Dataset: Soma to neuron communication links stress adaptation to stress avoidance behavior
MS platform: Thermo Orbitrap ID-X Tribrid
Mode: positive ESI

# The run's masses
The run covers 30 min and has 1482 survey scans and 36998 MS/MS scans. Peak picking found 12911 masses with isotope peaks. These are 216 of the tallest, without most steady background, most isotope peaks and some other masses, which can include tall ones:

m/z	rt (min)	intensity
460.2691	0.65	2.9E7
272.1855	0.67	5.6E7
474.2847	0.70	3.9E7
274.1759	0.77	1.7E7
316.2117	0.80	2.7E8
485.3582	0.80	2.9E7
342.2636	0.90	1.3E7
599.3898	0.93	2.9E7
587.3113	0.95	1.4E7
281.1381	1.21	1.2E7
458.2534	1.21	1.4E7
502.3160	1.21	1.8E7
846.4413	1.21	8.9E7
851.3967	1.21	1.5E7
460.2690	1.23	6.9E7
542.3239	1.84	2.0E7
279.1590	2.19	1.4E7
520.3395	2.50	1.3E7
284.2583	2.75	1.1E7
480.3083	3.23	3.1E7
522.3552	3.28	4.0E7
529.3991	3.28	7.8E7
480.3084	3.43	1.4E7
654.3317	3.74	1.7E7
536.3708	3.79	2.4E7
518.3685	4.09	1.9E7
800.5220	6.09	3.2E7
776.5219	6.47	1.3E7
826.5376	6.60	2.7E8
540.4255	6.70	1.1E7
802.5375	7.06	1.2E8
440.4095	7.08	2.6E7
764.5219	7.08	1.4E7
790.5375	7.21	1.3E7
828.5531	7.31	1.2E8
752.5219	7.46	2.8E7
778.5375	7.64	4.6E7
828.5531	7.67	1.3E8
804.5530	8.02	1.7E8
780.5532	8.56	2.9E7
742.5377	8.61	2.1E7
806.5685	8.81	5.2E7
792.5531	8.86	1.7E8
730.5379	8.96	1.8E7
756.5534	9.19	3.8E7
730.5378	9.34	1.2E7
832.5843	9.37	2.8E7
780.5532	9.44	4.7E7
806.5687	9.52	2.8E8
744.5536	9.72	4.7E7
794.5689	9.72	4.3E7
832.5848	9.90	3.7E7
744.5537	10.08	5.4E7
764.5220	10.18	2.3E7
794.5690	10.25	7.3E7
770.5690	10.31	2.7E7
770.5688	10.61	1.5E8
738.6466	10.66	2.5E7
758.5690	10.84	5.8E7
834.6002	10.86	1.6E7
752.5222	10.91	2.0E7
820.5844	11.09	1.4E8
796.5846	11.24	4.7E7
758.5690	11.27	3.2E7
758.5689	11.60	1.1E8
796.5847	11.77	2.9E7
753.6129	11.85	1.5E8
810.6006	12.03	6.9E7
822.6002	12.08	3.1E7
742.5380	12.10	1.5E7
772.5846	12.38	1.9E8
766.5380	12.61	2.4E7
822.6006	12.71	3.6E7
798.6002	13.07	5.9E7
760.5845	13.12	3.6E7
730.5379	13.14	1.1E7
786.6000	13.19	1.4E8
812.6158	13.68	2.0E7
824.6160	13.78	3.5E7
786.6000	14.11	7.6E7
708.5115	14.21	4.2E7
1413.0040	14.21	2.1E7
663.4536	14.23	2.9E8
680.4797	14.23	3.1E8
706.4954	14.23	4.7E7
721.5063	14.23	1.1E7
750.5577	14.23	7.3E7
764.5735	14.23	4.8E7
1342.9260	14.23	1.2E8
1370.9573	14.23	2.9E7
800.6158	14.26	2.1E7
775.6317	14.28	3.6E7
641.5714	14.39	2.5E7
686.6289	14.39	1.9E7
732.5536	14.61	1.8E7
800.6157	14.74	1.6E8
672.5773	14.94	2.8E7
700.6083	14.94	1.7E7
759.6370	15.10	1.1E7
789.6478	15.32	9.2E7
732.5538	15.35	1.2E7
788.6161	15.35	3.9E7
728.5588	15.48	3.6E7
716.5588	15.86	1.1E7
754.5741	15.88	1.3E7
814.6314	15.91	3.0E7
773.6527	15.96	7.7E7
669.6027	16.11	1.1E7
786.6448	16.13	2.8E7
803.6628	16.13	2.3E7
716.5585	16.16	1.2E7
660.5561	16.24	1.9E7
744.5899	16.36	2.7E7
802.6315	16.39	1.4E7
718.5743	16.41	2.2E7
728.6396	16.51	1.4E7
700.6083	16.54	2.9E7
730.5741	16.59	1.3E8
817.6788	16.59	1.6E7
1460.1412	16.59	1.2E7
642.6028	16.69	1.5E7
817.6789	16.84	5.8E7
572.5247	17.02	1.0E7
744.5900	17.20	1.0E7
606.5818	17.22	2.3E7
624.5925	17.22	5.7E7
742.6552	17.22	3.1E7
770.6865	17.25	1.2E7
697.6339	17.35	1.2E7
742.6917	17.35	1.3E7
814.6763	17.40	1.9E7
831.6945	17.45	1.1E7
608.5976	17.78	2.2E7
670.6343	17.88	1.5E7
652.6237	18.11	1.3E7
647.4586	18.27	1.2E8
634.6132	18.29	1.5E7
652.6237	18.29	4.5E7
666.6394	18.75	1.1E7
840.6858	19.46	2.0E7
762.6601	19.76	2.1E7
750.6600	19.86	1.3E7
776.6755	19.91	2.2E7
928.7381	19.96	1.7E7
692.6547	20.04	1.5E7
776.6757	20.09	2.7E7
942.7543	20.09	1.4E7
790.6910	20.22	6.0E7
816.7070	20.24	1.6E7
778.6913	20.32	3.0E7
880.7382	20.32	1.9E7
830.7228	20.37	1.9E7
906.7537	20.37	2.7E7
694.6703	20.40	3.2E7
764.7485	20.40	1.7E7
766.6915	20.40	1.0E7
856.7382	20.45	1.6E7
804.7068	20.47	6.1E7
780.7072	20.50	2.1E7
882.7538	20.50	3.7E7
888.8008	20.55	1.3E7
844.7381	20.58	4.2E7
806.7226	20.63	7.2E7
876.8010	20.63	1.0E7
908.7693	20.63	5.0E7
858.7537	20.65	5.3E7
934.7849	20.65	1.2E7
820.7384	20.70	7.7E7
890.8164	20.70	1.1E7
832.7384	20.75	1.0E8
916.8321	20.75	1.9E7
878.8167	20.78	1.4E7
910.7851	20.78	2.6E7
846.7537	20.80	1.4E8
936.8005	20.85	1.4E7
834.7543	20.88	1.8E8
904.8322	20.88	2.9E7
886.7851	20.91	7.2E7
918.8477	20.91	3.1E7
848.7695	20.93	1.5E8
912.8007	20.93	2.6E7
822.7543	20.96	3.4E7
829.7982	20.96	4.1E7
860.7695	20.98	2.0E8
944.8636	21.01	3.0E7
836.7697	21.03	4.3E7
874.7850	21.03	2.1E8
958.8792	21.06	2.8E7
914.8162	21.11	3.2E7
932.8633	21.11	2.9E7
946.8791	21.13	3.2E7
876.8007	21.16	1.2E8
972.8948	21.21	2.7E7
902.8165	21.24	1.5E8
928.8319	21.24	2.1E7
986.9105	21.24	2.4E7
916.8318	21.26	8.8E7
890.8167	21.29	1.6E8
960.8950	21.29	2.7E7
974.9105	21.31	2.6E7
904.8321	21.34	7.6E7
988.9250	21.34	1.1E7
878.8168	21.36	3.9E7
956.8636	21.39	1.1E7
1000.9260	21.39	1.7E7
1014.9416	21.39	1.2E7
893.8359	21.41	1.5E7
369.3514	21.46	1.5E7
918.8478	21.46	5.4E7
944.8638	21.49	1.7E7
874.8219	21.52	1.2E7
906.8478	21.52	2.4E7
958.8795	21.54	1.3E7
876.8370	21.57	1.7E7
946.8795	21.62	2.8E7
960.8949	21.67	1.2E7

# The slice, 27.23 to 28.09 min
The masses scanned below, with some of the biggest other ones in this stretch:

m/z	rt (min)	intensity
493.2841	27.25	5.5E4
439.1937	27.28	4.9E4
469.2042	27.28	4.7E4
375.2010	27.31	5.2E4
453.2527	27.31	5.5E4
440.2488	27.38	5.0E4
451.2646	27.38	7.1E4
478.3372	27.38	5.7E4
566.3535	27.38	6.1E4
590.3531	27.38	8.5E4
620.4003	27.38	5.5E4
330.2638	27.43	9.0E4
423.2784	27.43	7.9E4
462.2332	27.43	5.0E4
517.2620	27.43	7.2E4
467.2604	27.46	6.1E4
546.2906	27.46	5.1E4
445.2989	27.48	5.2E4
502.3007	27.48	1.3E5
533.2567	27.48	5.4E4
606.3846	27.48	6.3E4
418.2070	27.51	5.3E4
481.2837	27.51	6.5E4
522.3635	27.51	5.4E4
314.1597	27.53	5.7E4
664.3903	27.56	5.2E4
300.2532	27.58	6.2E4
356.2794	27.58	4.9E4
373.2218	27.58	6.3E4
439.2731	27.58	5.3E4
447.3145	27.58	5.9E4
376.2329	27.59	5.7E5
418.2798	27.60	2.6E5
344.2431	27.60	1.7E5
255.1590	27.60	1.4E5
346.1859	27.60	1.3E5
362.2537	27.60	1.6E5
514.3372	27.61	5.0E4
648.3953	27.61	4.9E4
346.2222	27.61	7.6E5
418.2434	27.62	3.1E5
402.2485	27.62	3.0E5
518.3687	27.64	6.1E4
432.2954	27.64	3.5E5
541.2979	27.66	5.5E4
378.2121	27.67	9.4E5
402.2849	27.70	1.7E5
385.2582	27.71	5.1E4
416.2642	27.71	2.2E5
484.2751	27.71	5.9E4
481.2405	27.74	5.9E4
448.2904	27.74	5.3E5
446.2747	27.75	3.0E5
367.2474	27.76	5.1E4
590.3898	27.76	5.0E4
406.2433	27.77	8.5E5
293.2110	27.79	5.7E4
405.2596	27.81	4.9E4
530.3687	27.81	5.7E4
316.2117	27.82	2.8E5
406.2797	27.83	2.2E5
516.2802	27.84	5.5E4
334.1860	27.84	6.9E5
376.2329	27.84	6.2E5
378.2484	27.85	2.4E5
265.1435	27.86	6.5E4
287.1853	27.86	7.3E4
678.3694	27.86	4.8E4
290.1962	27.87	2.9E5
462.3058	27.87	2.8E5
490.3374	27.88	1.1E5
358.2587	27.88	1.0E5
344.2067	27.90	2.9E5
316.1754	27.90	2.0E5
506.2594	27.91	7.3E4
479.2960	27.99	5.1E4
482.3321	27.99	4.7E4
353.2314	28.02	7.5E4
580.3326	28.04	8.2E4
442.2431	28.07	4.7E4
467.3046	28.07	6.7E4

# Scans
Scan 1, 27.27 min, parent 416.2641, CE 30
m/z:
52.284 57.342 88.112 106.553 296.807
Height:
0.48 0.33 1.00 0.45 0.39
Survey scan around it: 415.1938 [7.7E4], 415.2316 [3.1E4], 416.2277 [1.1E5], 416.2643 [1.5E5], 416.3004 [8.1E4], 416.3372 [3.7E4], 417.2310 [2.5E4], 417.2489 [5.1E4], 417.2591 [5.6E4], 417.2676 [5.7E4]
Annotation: Tentative composition C21H38NO7+. A better scan would help confirm this. Some main peaks are unassigned, so the spectrum may be mixed. The spectrum may be mixed.

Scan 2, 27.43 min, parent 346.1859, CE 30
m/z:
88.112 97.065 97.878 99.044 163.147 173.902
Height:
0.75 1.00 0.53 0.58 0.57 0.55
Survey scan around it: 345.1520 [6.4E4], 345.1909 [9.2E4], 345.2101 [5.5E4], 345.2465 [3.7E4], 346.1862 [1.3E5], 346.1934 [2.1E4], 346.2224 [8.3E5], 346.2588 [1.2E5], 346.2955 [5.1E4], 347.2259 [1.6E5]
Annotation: Tentative composition C16H28NO7+. The spectrum may be mixed.
Peak assignments: 163.147 C12H19+; 99.044 C5H7O2+; 97.065 C6H9O+; 88.112 C5H14N+

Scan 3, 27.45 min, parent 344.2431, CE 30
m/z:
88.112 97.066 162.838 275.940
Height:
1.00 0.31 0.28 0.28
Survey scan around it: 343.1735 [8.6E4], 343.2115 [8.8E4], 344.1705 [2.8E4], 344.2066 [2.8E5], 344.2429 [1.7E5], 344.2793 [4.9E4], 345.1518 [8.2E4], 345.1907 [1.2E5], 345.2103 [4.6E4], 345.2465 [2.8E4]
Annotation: Tentative composition C18H34NO5+. The spectrum may be mixed.
Peak assignments: 88.112 C5H14N+

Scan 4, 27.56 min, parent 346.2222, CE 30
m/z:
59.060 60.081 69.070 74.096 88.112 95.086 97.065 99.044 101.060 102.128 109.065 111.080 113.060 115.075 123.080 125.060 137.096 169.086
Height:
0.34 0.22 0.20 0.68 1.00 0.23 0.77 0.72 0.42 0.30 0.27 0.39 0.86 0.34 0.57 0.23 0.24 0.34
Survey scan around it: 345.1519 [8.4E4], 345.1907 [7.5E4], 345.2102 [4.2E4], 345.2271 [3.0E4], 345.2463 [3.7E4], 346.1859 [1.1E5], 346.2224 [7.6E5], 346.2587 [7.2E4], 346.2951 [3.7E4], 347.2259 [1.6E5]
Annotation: Tentative composition C17H32NO6+. A better scan would help confirm this.
Peak assignments: 169.086 C9H13O3+; 137.096 C9H13O+; 125.060 C7H9O2+; 123.080 C8H11O+; 115.075 C6H11O2+; 113.060 C6H9O2+; 111.080 C7H11O+; 109.065 C7H9O+; 102.128 C6H16N+; 101.060 C5H9O2+; 99.044 C5H7O2+; 97.065 C6H9O+; 95.086 C7H11+; 88.112 C5H14N+; 74.096 C4H12N+; 69.070 C5H9+; 60.081 C3H10N+

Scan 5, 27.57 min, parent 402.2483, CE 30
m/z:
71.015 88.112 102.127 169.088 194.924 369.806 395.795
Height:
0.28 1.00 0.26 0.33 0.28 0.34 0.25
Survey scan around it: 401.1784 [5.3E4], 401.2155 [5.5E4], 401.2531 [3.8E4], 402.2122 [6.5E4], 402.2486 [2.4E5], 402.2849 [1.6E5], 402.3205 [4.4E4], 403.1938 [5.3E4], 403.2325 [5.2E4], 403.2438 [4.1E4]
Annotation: Tentative composition C20H36NO7+. A better scan would help confirm this. The spectrum may be mixed.
Peak assignments: 169.088 C12H11N+•; 102.127 C6H16N+; 88.112 C5H14N+

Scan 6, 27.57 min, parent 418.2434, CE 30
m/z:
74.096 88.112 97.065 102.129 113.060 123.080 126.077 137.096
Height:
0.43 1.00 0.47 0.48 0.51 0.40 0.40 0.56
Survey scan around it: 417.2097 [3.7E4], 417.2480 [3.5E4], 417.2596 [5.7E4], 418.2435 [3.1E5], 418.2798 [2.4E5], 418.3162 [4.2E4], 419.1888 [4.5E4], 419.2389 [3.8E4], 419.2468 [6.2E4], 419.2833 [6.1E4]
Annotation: Tentative composition C20H36NO8+. Another ion of the same compound would help confirm this. The spectrum may be mixed.
Peak assignments: 137.096 C9H13O+; 123.080 C8H11O+; 113.060 C6H9O2+; 102.129 C6H16N+; 97.065 C6H9O+; 88.112 C5H14N+; 74.096 C4H12N+

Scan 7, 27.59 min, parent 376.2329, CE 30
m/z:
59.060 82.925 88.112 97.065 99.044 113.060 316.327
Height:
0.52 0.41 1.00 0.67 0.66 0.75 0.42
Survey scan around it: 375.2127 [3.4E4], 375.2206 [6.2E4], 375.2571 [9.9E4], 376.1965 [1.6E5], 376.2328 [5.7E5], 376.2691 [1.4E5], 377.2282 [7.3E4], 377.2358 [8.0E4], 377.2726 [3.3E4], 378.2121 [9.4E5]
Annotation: Tentative composition C18H34NO7+. A better scan would help confirm this.
Peak assignments: 113.060 C6H9O2+; 99.044 C5H7O2+; 97.065 C6H9O+; 88.112 C5H14N+

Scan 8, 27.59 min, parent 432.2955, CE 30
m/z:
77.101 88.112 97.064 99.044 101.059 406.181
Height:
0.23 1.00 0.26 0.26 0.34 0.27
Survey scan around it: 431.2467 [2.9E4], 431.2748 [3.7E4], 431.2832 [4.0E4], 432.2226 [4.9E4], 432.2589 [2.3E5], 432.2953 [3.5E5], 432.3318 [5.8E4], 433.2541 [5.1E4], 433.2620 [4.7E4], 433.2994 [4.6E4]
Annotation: Tentative composition C22H42NO7+. A better scan would help confirm this. The spectrum may be mixed.
Peak assignments: 101.059 C5H9O2+; 99.044 C5H7O2+; 97.064 C6H9O+; 88.112 C5H14N+

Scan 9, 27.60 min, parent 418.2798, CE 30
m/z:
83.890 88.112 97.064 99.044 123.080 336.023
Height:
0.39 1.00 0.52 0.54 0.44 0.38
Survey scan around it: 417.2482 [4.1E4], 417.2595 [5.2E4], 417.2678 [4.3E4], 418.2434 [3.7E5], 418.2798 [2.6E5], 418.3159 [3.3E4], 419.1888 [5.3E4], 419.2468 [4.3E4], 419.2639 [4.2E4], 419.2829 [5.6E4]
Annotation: Tentative composition C21H40NO7+. A better scan would help confirm this. The spectrum may be mixed.
Peak assignments: 123.080 C8H11O+; 99.044 C5H7O2+; 97.064 C6H9O+; 88.112 C5H14N+

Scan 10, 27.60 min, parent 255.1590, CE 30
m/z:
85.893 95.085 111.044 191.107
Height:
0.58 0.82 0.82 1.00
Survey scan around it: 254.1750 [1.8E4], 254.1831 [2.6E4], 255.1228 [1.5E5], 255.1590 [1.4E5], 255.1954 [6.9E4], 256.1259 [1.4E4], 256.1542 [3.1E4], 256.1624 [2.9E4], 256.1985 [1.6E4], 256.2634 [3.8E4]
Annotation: Tentative composition C14H23O4+. The spectrum may be mixed.
Chance of each structure for C14H22O4 [M+H]+: ethyl 7-(3-hydroxy-5-oxocyclopenten-1-yl)heptanoate, CCOC(=O)CCCCCCC1=CC(O)CC1=O, p=0.05; ethyl 8-[(2R)-5-oxo-2H-furan-2-yl]octanoate, CCOC(=O)CCCCCCCC1C=CC(=O)O1, p=0.04; COC1CC(OCC2C=CCCC2)C2COC1O2, p=0.04; not listed, p=0.87
Peak assignments: 191.107 C12H15O2+; 111.044 C6H7O2+; 95.085 C7H11+

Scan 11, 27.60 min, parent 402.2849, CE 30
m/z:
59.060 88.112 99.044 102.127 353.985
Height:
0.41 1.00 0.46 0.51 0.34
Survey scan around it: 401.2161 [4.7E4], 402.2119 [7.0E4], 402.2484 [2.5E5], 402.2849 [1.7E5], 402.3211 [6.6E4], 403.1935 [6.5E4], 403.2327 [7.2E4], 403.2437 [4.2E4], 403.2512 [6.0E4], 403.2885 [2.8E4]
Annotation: Composition C21H40NO6+; not identified further. A better scan would help confirm this. The spectrum may be mixed.
Peak assignments: 102.127 C6H16N+; 99.044 C5H7O2+; 88.112 C5H14N+

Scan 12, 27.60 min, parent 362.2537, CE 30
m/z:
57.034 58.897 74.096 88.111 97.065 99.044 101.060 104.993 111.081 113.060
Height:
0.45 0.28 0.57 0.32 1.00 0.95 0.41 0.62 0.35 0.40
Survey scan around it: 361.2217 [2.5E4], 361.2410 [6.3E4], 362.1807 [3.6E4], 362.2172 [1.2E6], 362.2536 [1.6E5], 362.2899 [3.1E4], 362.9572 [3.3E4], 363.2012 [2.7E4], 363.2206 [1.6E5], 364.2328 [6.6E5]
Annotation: Tentative composition C18H36NO6+. The spectrum may be mixed.
Peak assignments: 113.060 C6H9O2+; 111.081 C7H11O+; 101.060 C5H9O2+; 99.044 C5H7O2+; 97.065 C6H9O+; 88.111 C5H14N+; 74.096 C4H12N+; 57.034 C3H5O+

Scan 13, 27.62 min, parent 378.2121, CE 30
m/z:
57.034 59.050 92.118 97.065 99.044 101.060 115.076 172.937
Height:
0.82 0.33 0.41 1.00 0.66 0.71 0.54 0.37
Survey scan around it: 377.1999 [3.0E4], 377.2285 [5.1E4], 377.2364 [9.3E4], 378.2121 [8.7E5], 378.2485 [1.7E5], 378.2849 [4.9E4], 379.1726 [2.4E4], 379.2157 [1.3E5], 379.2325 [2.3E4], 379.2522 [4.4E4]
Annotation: Tentative composition C17H32NO8+.
Chance of each structure for C17H28O8 [M+NH4]+: C(OCC(COCC1CO1)(COCC1CO1)COCC1CO1)C1CO1, p=0.23; not listed, p=0.77
Peak assignments: 115.076 C6H11O2+; 101.060 C5H9O2+; 99.044 C5H7O2+; 97.065 C6H9O+; 59.050 C3H7O+; 57.034 C3H5O+

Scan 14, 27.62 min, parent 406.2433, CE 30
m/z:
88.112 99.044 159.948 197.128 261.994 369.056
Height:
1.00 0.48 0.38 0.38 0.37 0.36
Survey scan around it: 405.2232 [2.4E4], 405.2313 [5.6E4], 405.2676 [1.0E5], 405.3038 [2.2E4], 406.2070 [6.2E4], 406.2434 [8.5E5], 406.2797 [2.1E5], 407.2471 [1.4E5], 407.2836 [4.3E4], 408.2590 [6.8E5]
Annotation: Tentative composition C19H36NO8+. A better scan would help confirm this. Some main peaks are unassigned, so the spectrum may be mixed.

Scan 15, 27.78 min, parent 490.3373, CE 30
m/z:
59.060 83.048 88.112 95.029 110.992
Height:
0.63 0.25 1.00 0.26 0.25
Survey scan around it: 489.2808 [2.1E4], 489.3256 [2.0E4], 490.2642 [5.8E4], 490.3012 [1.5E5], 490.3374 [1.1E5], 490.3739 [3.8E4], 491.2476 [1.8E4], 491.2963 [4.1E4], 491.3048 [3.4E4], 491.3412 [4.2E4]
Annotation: By mass alone: 88.112 C5H14N+, 59.060 C2H7N2+. No confident formula. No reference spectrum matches. The spectrum may be mixed.

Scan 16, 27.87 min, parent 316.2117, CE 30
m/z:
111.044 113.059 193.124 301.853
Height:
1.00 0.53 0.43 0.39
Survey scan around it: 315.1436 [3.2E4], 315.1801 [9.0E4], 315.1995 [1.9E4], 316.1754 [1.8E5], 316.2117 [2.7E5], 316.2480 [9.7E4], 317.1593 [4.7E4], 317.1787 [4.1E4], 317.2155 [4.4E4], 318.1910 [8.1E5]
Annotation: Tentative composition C16H30NO5+. The spectrum may be mixed.
Peak assignments: 113.059 C6H9O2+; 111.044 C6H7O2+

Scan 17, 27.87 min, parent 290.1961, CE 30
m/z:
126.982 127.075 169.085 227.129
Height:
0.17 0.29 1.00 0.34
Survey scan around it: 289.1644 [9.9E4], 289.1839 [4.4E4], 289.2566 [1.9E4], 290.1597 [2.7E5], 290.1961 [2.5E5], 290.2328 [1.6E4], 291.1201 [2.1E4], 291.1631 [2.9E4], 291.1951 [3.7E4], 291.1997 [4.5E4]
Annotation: Tentative composition C14H28NO5+. A better scan would help confirm this. Some main peaks are unassigned, so the spectrum may be mixed. The spectrum may be mixed.

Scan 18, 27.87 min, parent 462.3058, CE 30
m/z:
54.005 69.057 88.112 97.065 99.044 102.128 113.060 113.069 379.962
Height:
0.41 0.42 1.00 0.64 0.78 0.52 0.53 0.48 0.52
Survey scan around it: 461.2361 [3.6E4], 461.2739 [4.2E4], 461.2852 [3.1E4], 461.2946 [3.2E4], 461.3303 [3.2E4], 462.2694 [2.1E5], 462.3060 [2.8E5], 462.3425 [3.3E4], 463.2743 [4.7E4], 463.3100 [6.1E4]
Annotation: Tentative composition C23H44NO8+. Another ion of the same compound would help confirm this.
Peak assignments: 113.060 C6H9O2+; 102.128 C6H16N+; 99.044 C5H7O2+; 97.065 C6H9O+; 88.112 C5H14N+

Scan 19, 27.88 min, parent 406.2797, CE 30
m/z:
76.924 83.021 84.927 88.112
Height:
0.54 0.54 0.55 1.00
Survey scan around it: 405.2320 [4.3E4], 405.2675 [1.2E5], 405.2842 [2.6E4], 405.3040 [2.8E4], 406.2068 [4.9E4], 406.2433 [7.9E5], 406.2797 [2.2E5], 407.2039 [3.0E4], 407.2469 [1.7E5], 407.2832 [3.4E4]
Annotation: Tentative composition C20H40NO7+. A better scan would help confirm this. The spectrum may be mixed.

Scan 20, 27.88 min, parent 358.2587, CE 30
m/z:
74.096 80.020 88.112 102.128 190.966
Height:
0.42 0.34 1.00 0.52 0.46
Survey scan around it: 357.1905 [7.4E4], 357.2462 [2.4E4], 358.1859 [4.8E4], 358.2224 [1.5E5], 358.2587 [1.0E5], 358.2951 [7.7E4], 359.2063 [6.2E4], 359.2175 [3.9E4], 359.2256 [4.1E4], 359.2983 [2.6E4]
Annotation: Tentative composition C19H36NO5+. A better scan would help confirm this. The spectrum may be mixed.
Peak assignments: 102.128 C6H16N+; 88.112 C5H14N+; 74.096 C4H12N+

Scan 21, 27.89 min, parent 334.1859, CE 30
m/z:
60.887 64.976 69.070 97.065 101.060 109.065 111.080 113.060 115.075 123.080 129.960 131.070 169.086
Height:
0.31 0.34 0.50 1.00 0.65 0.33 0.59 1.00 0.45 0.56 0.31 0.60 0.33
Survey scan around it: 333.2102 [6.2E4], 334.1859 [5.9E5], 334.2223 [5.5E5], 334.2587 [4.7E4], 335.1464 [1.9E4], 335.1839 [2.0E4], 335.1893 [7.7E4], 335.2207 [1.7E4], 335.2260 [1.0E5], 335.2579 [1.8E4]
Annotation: Likely formula C15H24O7 ([M+NH4]+, ion C15H28NO7+). The spectrum may be mixed.
Peak assignments: 169.086 C9H13O3+; 131.070 C6H11O3+; 123.080 C8H11O+; 115.075 C6H11O2+; 113.060 C6H9O2+; 111.080 C7H11O+; 109.065 C7H9O+; 101.060 C5H9O2+; 97.065 C6H9O+; 69.070 C5H9+

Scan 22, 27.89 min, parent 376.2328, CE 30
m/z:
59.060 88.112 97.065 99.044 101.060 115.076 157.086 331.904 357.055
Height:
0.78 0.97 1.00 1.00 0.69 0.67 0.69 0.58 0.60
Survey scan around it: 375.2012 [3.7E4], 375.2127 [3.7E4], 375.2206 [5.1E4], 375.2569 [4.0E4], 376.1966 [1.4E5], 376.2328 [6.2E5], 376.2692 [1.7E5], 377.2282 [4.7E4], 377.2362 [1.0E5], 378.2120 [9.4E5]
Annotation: Tentative composition C18H34NO7+. A better scan would help confirm this.
Peak assignments: 157.086 C8H13O3+; 115.076 C6H11O2+; 101.060 C5H9O2+; 99.044 C5H7O2+; 97.065 C6H9O+; 88.112 C5H14N+

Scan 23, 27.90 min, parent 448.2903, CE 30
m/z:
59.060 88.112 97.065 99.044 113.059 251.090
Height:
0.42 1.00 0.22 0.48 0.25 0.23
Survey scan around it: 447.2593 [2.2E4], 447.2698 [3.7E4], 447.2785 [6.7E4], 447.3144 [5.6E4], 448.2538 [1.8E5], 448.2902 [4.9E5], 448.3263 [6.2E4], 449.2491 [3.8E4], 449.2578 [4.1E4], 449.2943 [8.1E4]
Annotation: Tentative composition C22H42NO8+.
Peak assignments: 113.059 C6H9O2+; 99.044 C5H7O2+; 97.065 C6H9O+; 88.112 C5H14N+

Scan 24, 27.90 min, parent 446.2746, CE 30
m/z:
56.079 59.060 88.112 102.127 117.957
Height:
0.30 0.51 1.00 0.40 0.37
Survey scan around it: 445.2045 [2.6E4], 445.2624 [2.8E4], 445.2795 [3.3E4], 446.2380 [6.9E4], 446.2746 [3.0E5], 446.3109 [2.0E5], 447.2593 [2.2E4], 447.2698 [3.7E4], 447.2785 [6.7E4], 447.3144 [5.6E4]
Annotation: Tentative composition C22H40NO8+. Another ion of the same compound would help confirm this. The spectrum may be mixed.
Peak assignments: 102.127 C6H16N+; 88.112 C5H14N+

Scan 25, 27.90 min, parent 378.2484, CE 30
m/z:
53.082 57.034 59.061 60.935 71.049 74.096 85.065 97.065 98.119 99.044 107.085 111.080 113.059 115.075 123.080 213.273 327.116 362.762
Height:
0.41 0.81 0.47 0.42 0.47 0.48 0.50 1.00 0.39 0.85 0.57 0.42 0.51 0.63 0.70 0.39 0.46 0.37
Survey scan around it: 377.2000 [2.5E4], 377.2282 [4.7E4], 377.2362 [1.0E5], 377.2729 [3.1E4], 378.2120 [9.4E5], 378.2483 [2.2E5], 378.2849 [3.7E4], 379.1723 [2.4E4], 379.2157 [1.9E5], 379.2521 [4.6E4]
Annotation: Tentative composition C18H36NO7+. The spectrum may be mixed.
Peak assignments: 123.080 C8H11O+; 115.075 C6H11O2+; 113.059 C6H9O2+; 111.080 C7H11O+; 107.085 C8H11+; 99.044 C5H7O2+; 97.065 C6H9O+; 85.065 C5H9O+; 74.096 C4H12N+; 71.049 C4H7O+; 57.034 C3H5O+

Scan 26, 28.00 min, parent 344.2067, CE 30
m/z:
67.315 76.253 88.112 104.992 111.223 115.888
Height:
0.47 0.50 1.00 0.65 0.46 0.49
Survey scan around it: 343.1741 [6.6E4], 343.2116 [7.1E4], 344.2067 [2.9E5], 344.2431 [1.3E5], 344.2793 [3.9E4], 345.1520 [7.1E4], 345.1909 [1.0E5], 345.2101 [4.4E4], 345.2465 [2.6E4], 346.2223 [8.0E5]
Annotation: Tentative composition C17H30NO6+. A better scan would help confirm this. Some main peaks are unassigned, so the spectrum may be mixed.

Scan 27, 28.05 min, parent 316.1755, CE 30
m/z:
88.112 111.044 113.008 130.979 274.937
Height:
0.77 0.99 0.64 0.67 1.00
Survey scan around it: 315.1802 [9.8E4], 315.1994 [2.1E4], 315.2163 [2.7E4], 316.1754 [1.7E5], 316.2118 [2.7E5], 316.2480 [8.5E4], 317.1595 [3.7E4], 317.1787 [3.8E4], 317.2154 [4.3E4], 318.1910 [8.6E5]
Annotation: Tentative composition C15H26NO6+. A better scan would help confirm this. The spectrum may be mixed.
Peak assignments: 111.044 C6H7O2+; 88.112 C5H14N+

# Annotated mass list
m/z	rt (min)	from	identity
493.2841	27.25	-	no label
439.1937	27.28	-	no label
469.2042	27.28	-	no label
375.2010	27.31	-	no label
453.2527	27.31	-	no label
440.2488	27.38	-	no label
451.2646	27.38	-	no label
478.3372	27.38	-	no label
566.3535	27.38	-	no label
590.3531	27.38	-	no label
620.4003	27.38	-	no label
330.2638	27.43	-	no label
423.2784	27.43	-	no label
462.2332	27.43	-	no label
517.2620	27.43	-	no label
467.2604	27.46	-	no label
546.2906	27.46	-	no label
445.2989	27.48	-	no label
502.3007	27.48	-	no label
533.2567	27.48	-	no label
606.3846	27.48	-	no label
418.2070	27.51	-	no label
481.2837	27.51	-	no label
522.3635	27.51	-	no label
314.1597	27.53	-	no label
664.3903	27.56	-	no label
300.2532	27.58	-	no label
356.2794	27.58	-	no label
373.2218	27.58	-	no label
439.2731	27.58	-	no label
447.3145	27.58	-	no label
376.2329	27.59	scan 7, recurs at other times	tentatively C18H34NO7+ (perhaps background, or a peak's tail)
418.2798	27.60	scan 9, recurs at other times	tentatively C21H40NO7+ (the spectrum may be mixed) (perhaps background, or a peak's tail)
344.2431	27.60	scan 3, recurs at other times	tentatively C18H34NO5+ (the spectrum may be mixed) (perhaps background, or a peak's tail)
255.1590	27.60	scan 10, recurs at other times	tentatively C14H23O4+ (the spectrum may be mixed) (perhaps background, or a peak's tail)
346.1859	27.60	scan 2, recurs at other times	tentatively C16H28NO7+ (the spectrum may be mixed) (perhaps background, or a peak's tail)
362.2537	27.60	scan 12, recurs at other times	tentatively C18H36NO6+ (the spectrum may be mixed) (perhaps background, or a peak's tail)
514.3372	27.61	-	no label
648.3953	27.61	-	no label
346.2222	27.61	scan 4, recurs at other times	tentatively C17H32NO6+ (perhaps background, or a peak's tail)
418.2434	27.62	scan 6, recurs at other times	tentatively C20H36NO8+ (the spectrum may be mixed) (perhaps background, or a peak's tail)
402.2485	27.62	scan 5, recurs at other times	tentatively C20H36NO7+ (the spectrum may be mixed) (perhaps background, or a peak's tail)
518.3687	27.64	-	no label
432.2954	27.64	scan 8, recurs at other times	tentatively C22H42NO7+ (the spectrum may be mixed) (perhaps background, or a peak's tail)
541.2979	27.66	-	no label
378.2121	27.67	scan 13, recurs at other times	tentatively C17H32NO8+ (perhaps background, or a peak's tail)
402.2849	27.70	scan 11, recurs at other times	probably C21H40NO6+ (the spectrum may be mixed) (perhaps background, or a peak's tail)
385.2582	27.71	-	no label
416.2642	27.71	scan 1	tentatively C21H38NO7+ (the spectrum may be mixed)
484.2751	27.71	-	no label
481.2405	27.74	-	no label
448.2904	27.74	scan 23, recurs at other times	tentatively C22H42NO8+ (perhaps background, or a peak's tail)
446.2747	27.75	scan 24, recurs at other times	tentatively C22H40NO8+ (the spectrum may be mixed) (perhaps background, or a peak's tail)
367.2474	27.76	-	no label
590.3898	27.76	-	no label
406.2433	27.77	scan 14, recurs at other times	tentatively C19H36NO8+ (the spectrum may be mixed) (perhaps background, or a peak's tail)
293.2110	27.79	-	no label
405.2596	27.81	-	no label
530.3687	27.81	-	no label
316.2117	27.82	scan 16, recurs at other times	tentatively C16H30NO5+ (the spectrum may be mixed) (perhaps background, or a peak's tail)
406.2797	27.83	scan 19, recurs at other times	tentatively C20H40NO7+ (the spectrum may be mixed) (perhaps background, or a peak's tail)
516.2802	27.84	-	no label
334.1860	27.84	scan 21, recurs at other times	probably C15H24O7 [M+NH4]+ (the spectrum may be mixed) (perhaps background, or a peak's tail)
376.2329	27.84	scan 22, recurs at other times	tentatively C18H34NO7+ (perhaps background, or a peak's tail)
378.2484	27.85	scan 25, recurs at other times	tentatively C18H36NO7+ (the spectrum may be mixed) (perhaps background, or a peak's tail)
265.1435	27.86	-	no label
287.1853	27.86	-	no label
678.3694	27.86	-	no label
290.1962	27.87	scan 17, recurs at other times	tentatively C14H28NO5+ (the spectrum may be mixed) (perhaps background, or a peak's tail)
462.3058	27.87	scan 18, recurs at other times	tentatively C23H44NO8+ (perhaps background, or a peak's tail)
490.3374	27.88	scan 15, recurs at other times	no label (perhaps background, or a peak's tail)
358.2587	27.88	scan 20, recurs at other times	tentatively C19H36NO5+ (the spectrum may be mixed) (perhaps background, or a peak's tail)
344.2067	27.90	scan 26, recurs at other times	tentatively C17H30NO6+ (the spectrum may be mixed) (perhaps background, or a peak's tail)
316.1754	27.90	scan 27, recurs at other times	tentatively C15H26NO6+ (the spectrum may be mixed) (perhaps background, or a peak's tail)
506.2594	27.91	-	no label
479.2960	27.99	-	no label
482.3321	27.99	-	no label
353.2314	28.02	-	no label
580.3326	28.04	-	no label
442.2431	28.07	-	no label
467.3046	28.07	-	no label